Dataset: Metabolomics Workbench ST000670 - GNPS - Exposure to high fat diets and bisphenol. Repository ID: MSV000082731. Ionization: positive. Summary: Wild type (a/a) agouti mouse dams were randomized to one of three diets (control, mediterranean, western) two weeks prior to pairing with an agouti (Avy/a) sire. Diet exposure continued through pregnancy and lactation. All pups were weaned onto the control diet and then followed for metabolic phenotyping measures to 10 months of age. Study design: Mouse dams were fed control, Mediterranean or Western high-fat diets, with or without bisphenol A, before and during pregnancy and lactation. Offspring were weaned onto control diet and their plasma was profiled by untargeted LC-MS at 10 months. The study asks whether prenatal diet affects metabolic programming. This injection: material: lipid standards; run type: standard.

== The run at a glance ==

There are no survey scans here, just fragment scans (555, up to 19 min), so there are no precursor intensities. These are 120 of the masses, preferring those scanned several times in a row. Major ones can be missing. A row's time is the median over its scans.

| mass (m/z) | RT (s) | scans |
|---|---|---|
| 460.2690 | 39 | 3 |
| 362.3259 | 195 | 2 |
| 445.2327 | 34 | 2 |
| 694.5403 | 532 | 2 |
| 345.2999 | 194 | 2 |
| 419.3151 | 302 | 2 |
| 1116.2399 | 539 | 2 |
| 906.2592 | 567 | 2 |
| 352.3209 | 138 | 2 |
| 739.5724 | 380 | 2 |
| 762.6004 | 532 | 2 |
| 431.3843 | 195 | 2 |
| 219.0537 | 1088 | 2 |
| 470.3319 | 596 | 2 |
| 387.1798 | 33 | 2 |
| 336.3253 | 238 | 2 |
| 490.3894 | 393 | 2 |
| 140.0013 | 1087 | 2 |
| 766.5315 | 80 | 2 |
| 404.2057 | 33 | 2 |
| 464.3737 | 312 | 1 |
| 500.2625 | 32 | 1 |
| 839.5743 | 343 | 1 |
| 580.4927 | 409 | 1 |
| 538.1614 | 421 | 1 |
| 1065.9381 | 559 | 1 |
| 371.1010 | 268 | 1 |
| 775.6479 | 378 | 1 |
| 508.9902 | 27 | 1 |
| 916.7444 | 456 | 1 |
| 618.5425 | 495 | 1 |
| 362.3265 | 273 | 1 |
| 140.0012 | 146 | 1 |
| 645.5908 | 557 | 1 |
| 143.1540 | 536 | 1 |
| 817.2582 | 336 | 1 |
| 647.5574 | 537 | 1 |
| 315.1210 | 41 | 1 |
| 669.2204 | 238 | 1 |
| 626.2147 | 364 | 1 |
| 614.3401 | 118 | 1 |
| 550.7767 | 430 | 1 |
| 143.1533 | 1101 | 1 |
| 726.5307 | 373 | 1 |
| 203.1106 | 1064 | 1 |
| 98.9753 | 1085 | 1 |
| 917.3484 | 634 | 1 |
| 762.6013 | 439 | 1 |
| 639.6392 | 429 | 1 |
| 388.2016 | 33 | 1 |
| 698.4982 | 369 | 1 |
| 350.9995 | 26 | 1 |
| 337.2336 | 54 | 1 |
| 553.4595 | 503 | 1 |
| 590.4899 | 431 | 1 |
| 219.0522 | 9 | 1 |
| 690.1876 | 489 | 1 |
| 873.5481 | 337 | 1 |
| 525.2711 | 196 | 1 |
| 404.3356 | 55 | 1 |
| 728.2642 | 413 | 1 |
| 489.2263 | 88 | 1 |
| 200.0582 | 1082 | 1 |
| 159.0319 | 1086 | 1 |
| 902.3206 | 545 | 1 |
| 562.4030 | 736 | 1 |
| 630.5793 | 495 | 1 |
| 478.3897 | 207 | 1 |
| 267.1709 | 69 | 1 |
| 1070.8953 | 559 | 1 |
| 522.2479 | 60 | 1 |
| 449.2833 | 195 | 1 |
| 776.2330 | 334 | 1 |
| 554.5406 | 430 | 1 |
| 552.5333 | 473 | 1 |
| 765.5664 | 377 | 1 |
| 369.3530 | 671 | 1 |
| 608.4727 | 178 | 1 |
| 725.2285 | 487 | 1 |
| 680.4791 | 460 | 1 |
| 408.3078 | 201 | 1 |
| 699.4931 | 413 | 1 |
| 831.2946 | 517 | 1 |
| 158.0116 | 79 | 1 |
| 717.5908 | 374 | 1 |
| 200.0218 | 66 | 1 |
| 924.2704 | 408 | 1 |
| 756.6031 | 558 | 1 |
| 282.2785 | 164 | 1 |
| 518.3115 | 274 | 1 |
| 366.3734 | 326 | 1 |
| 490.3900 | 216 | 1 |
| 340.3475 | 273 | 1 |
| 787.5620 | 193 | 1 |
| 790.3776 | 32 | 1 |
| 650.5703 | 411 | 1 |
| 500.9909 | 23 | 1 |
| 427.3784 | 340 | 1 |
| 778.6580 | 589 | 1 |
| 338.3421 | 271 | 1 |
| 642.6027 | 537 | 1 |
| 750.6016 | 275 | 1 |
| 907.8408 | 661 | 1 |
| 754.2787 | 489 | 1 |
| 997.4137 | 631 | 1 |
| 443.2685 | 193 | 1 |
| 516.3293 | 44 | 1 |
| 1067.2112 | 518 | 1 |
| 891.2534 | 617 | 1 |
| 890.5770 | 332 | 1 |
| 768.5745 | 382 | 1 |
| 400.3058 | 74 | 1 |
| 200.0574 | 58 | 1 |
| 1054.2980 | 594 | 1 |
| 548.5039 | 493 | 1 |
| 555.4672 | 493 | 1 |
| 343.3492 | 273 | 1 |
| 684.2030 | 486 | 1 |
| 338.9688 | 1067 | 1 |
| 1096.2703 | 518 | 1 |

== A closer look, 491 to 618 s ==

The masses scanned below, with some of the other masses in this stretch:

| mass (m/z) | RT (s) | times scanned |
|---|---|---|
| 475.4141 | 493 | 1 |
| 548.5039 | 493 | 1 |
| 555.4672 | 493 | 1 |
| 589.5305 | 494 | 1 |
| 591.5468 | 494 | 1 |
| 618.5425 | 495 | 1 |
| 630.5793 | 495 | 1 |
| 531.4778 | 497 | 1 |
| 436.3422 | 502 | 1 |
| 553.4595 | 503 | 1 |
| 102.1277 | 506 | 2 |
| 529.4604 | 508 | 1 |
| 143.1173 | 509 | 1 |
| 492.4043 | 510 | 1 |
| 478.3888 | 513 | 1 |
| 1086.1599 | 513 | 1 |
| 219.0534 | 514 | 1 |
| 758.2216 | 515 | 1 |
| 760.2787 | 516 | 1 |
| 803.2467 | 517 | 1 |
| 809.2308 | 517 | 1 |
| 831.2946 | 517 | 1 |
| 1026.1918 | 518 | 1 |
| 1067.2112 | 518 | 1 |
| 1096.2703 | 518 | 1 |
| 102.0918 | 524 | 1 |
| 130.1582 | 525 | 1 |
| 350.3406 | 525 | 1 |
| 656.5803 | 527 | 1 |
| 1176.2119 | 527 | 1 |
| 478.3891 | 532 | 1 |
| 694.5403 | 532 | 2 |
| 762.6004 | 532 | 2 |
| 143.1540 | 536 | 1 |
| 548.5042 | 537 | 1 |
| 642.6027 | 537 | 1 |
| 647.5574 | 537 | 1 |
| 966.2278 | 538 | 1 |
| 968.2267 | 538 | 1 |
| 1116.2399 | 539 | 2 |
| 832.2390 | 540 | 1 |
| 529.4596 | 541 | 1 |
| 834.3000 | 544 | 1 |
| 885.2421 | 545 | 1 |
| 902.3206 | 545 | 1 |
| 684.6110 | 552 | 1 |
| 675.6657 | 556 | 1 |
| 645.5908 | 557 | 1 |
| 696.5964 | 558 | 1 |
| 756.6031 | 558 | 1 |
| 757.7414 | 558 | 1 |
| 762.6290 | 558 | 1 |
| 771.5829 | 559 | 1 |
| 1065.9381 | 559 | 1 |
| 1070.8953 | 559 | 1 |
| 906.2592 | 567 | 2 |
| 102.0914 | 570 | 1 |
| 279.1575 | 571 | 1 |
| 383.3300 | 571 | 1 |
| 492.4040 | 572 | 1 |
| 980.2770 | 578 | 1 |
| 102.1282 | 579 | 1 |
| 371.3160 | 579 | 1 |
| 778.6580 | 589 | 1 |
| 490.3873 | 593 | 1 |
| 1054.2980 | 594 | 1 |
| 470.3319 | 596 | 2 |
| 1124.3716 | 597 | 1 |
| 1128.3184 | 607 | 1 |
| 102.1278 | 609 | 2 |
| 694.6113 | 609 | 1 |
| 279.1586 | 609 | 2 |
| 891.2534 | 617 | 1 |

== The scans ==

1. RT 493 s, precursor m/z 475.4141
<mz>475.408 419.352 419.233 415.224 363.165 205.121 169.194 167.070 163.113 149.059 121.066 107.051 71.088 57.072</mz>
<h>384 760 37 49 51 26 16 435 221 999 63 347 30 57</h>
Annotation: Tentatively octadecyl 3-(3-tert-butyl-4-hydroxyphenyl)propanoate, CCCCCCCCCCCCCCCCCCOC(=O)CCc1ccc(O)c(C(C)(C)C)c1 or a related isomer (C31H54O3, [M+H]+). Confidence 0.58. Likely class: Fatty Acyls.
Peaks:
- m/z 149.059 C9H9O2+
- m/z 167.070 C9H11O3+
- m/z 419.352 C27H47O3+

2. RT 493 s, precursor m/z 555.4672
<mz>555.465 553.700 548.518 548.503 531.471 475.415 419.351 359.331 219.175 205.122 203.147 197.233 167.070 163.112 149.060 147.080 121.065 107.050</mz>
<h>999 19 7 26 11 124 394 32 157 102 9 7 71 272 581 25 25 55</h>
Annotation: Low-mass fragments fit 163.112 C11H15O+, 107.050 C7H7O+. No formula scored well. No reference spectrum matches.

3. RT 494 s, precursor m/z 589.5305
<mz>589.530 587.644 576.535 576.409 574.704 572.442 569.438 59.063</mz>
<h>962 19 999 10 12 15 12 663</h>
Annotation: Composition C37H69N2O3+; not identified further. Another ion of the same compound would help confirm this. Much of the strong signal is not assigned to this ion.

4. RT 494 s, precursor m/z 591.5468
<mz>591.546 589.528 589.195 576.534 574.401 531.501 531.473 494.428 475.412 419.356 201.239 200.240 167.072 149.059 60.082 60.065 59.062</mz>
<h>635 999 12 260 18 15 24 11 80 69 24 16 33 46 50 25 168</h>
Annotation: Formula candidates: C37H71N2O3+ 0.65. The first would be C37H70N2O3 as [M+H]+. Assuming C37H71N2O3+: assigned ions: 475.412 C31H55O3+, 149.059 C9H9O2+, 60.082 C3H10N+. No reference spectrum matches.

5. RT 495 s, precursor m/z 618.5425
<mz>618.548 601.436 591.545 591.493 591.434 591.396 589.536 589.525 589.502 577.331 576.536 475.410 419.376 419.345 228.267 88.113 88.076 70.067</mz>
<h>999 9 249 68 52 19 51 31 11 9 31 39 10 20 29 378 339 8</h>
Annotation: Low-mass fragments fit 88.113 C5H14N+, 88.076 C4H10NO+. No formula scored well. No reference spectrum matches.

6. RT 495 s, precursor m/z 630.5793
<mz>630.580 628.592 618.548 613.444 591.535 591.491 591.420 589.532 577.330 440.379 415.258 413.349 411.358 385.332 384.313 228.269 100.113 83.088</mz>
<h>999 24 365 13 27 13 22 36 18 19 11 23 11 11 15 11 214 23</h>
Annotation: Composition C39H77NNaO3+; not identified further. This scan alone may not settle the call.

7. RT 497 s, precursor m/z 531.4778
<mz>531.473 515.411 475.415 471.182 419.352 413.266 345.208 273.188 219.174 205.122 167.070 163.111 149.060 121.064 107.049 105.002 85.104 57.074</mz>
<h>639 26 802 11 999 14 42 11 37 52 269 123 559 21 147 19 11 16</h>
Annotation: Likely Irganox 1076, CCCCCCCCCCCCCCCCCCOC(=O)CCc1cc(C(C)(C)C)c(O)c(C(C)(C)C)c1 or a close isomer (C35H62O3, [M+H]+). Confidence 0.77. Likely class: Fatty Acyls.
Peaks:
- m/z 107.049 C7H7O+
- m/z 149.060 C9H9O2+
- m/z 163.111 C11H15O+
- m/z 167.070 C9H11O3+
- m/z 205.122 C13H17O2+
- m/z 419.352 C27H47O3+
- m/z 475.415 C31H55O3+
- m/z 531.473 C35H63O3+ (precursor)

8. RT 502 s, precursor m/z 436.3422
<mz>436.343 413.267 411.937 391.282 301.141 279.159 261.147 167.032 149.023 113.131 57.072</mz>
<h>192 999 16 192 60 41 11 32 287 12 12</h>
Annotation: Composition C26H46NO4+; not identified further. This scan alone may not settle the call. Much of the strong signal is not assigned to this ion.

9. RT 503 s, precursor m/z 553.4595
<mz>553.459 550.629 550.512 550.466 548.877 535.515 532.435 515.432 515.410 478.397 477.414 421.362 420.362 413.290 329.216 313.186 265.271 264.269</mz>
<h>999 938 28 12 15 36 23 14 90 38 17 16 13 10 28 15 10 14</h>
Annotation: Composition C35H62NaO3+; not identified further. Another ion of the same compound would help confirm this.

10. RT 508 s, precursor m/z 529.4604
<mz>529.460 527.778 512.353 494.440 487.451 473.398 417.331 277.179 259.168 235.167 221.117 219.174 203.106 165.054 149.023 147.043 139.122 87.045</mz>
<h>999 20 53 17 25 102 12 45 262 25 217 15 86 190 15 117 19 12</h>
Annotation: Tentatively CCCCCCCCCCCCCCCCCCOC(=O)C=Cc1cc(C(C)(C)C)c(O)c(C(C)(C)C)c1 or a related isomer (C35H60O3, [M+H]+). Confidence 0.65.
Peaks:
- m/z 87.045 C4H7O2+
- m/z 147.043 C9H7O2+
- m/z 149.023 C8H5O3+
- m/z 165.054 C9H9O3+
- m/z 203.106 C13H15O2+
- m/z 219.174 C15H23O+
- m/z 221.117 C13H17O3+
- m/z 259.168 C17H23O2+
- m/z 277.179 C17H25O3+
- m/z 473.398 C31H53O3+
- m/z 487.451 C33H59O2+
- m/z 529.460 C35H61O3+ (precursor)

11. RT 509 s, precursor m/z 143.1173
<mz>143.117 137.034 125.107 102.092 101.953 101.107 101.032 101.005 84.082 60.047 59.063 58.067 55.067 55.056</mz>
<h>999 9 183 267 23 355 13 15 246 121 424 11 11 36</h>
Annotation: Composition C7H15N2O+; not identified further. Confidence 0.97.
Peaks:
- m/z 101.107 C5H13N2+
- m/z 102.092 C5H12NO+
- m/z 125.107 C7H13N2+
- m/z 143.117 C7H15N2O+ (precursor)

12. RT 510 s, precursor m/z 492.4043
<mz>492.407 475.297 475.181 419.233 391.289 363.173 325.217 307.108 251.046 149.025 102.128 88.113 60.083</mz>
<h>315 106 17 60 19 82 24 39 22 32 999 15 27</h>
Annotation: Composition C30H54NO4+; not identified further. This scan alone may not settle the call. Confidence 0.93.

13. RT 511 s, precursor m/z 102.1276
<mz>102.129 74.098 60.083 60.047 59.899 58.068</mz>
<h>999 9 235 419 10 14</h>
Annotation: Tentative composition C6H16N+.

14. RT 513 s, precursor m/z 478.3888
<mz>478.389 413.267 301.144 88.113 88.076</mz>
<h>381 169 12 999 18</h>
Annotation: Tentative composition C29H52NO4+. This scan alone may not settle the call.

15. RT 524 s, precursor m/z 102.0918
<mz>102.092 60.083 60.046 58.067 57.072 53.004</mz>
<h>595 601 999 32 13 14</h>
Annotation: Tentative composition C5H12NO+.

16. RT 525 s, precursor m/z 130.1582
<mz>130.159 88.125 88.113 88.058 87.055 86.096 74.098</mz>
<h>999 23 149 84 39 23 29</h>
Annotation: Composition C8H20N+; not identified further.

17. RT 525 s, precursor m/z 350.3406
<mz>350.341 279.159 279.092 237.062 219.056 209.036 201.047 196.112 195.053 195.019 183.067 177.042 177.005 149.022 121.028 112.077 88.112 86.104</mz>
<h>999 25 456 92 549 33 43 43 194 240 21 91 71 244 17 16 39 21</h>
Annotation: Tentative composition C23H44NO+. Possibly formed in the source. Much of the strong signal is not assigned to this ion.

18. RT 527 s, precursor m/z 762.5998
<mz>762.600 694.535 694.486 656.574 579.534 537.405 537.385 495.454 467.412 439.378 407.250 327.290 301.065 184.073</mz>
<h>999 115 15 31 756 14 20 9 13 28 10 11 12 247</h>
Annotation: A weak lead: PC 34:0, C42H84NO8P, [M+H]+. This scan alone may not settle the call. Confidence 0.68.
Peaks:
- m/z 184.073 C5H15NO4P+
- m/z 579.534 C37H71O4+
- m/z 656.574 C39H79NO4P+
- m/z 694.535 C37H77NO8P+
- m/z 762.600 C42H85NO8P+ (precursor)

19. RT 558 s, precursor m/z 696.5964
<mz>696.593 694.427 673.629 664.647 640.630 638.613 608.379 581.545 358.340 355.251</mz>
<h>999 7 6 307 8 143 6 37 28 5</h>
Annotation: Tentative composition C45H78NO4+. This scan alone may not settle the call.

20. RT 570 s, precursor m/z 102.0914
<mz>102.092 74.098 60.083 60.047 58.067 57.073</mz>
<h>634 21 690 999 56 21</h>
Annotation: Tentative composition C5H12NO+.

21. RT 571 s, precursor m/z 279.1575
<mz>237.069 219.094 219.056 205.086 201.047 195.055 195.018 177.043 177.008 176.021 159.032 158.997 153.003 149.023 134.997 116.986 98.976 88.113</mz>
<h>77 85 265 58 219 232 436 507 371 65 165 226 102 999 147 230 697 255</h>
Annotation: C16H23O4+; most likely C16H22O4 as [M+H]+. No structure assigned. Much of the strong signal is not assigned to this ion.

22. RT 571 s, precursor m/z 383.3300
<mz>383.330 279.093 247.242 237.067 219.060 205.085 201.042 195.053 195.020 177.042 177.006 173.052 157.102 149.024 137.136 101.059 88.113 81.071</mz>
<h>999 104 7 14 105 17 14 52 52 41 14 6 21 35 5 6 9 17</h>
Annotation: Low-mass fragments fit 157.102 C12H13+, 88.113 C5H14N+, 81.071 C6H9+. No formula scored well. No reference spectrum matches.

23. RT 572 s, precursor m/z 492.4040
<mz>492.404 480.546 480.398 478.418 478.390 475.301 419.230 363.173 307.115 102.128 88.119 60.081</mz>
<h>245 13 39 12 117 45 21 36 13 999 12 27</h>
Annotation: Tentative composition C30H54NO4+. Confidence 0.50.
Peaks:
- m/z 102.128 C6H16N+
- m/z 478.390 C29H52NO4+
- m/z 492.404 C30H54NO4+ (precursor)

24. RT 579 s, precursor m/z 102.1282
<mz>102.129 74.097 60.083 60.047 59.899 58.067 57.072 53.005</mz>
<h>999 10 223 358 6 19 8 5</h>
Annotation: Tentative composition C6H16N+.

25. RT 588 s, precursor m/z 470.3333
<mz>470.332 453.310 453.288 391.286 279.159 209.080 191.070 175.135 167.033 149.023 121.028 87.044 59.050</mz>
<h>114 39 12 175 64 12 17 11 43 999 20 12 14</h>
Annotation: Formula candidates: C26H45N3NaO3+ 0.09. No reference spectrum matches.

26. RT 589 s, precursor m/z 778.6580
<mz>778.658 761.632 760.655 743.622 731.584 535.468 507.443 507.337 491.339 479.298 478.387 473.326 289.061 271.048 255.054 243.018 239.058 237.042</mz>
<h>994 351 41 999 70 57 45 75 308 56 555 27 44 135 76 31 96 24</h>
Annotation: Neutral losses: NH3 to 761.632, H2O + NH3 to 743.622. No formula scored well. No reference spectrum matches.

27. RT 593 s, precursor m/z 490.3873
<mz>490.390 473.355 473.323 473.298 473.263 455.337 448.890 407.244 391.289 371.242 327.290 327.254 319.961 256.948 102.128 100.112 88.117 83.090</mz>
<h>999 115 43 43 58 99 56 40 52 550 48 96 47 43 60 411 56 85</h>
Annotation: Low-mass fragments fit 102.128 C6H16N+, 100.112 C6H14N+. No formula scored well. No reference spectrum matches.

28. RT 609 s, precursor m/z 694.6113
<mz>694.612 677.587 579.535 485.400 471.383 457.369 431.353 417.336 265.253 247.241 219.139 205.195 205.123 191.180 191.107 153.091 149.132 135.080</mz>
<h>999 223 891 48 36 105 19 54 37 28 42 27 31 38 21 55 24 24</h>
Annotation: Neutral losses: NH3 to 677.587. Formula candidates: C46H80NO3+ 0.82. The first would be C46H76O3 as [M+NH4]+. Assuming C46H80NO3+: fragments: 677.587 C46H77O3+, 485.400 C32H53O3+, 457.369 C30H49O3+, 417.336 C27H45O3+, 265.253 C18H33O+, 219.139 C14H19O2+, 191.180 C14H23+, 153.091 C9H13O2+. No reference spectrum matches.

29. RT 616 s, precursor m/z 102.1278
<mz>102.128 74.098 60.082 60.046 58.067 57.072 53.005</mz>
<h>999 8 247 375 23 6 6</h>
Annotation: Tentative composition C6H16N+.

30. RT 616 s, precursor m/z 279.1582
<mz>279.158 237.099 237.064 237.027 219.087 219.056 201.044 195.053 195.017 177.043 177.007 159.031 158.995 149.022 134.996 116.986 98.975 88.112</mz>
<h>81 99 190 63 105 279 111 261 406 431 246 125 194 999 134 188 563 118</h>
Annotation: C16H23O4+; most likely C16H22O4 as [M+H]+. No structure assigned. Much of the strong signal is not assigned to this ion.

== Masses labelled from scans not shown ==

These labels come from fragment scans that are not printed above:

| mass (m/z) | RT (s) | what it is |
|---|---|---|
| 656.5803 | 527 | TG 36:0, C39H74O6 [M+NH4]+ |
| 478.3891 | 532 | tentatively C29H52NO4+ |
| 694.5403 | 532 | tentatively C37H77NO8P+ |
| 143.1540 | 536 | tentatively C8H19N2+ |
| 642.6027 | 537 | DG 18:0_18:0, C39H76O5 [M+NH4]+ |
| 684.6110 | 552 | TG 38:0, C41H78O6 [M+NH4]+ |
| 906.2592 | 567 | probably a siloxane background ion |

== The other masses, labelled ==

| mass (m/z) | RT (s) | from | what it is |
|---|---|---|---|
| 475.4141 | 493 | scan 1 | tentatively octadecyl 3-(3-tert-butyl-4-hydroxyphenyl)propanoate or an isomer, C31H54O3 [M+H]+, usually a lab contaminant |
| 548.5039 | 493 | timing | probably [M+NH4]+ of the molecule that gives 531.4778 (likely Irganox 1076 or an isomer), usually a lab contaminant |
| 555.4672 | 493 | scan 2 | not assigned |
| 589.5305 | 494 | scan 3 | probably C37H69N2O3+ (the spectrum may be mixed) |
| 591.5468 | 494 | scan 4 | not assigned |
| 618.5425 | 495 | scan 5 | not assigned |
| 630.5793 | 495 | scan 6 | probably C39H77NNaO3+ |
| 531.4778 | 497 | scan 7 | likely Irganox 1076 or an isomer, C35H62O3 [M+H]+, usually a lab contaminant |
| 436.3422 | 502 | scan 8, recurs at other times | probably C26H46NO4+ (the spectrum may be mixed) (perhaps background, or a peak's tail) |
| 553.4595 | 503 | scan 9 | probably C35H62NaO3+ |
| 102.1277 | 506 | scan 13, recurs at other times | tentatively C6H16N+ (perhaps background, or a peak's tail) |
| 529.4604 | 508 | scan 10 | tentatively CCCCCCCCCCCCCCCCCCOC(=O)C=Cc1cc(C(C)(C)C)c(O)c(C(C)(C)C)c1 or an isomer, C35H60O3 [M+H]+, usually a lab contaminant |
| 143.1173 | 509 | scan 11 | C7H15N2O+ |
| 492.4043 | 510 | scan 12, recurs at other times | probably C30H54NO4+ (perhaps background, or a peak's tail) |
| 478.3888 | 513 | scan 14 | tentatively C29H52NO4+ |
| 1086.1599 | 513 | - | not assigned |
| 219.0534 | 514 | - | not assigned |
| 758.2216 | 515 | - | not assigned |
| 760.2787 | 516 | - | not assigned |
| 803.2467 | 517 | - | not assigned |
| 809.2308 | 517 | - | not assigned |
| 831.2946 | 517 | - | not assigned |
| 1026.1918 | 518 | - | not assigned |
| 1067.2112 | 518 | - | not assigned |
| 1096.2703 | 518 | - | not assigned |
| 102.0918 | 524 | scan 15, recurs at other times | tentatively C5H12NO+ (perhaps background, or a peak's tail) |
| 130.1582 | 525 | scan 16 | probably C8H20N+ |
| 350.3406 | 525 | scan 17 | tentatively C23H44NO+ (the spectrum may be mixed) |
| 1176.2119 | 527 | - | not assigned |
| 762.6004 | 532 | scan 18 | tentatively PC 34:0, C42H84NO8P [M+H]+ |
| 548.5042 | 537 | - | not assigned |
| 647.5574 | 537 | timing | probably [M+Na]+ of the molecule that gives 642.6027 (DG 18:0_18:0) |
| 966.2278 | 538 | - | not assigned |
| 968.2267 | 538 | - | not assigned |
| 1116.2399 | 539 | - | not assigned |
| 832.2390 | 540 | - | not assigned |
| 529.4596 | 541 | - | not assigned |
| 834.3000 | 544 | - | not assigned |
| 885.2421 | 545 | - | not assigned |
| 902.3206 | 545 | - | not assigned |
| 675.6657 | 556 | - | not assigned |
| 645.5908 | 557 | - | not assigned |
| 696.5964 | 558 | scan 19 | tentatively C45H78NO4+ |
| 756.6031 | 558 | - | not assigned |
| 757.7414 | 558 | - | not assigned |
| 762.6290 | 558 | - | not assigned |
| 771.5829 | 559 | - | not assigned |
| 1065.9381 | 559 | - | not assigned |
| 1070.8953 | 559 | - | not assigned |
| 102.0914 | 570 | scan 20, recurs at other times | tentatively C5H12NO+ (perhaps background, or a peak's tail) |
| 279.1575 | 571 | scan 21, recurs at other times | probably C16H22O4 [M+H]+ (the spectrum may be mixed) (perhaps background, or a peak's tail) |
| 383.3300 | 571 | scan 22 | not assigned |
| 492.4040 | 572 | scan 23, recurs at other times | tentatively C30H54NO4+ (perhaps background, or a peak's tail) |
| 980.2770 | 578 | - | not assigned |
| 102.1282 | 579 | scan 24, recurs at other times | tentatively C6H16N+ (perhaps background, or a peak's tail) |
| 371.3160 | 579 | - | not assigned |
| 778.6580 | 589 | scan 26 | not assigned |
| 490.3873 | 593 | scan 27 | not assigned |
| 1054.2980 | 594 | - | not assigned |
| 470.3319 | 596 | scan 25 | not assigned |
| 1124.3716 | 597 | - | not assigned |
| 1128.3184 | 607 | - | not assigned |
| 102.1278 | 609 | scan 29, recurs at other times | tentatively C6H16N+ (perhaps background, or a peak's tail) |
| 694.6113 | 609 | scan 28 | not assigned |
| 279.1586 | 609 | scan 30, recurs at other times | probably C16H22O4 [M+H]+ (the spectrum may be mixed) (perhaps background, or a peak's tail) |
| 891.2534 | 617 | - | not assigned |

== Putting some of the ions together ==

- At 497 s, 2 masses probably come from one molecule, likely Irganox 1076 or an isomer (C35H62O3), usually a lab contaminant: 531.4778 [M+H]+ and 548.5039 [M+NH4]+.
- At 537 s, 2 masses probably come from one molecule, DG 18:0_18:0 (C39H76O5): 642.6027 [M+NH4]+ and 647.5574 [M+Na]+.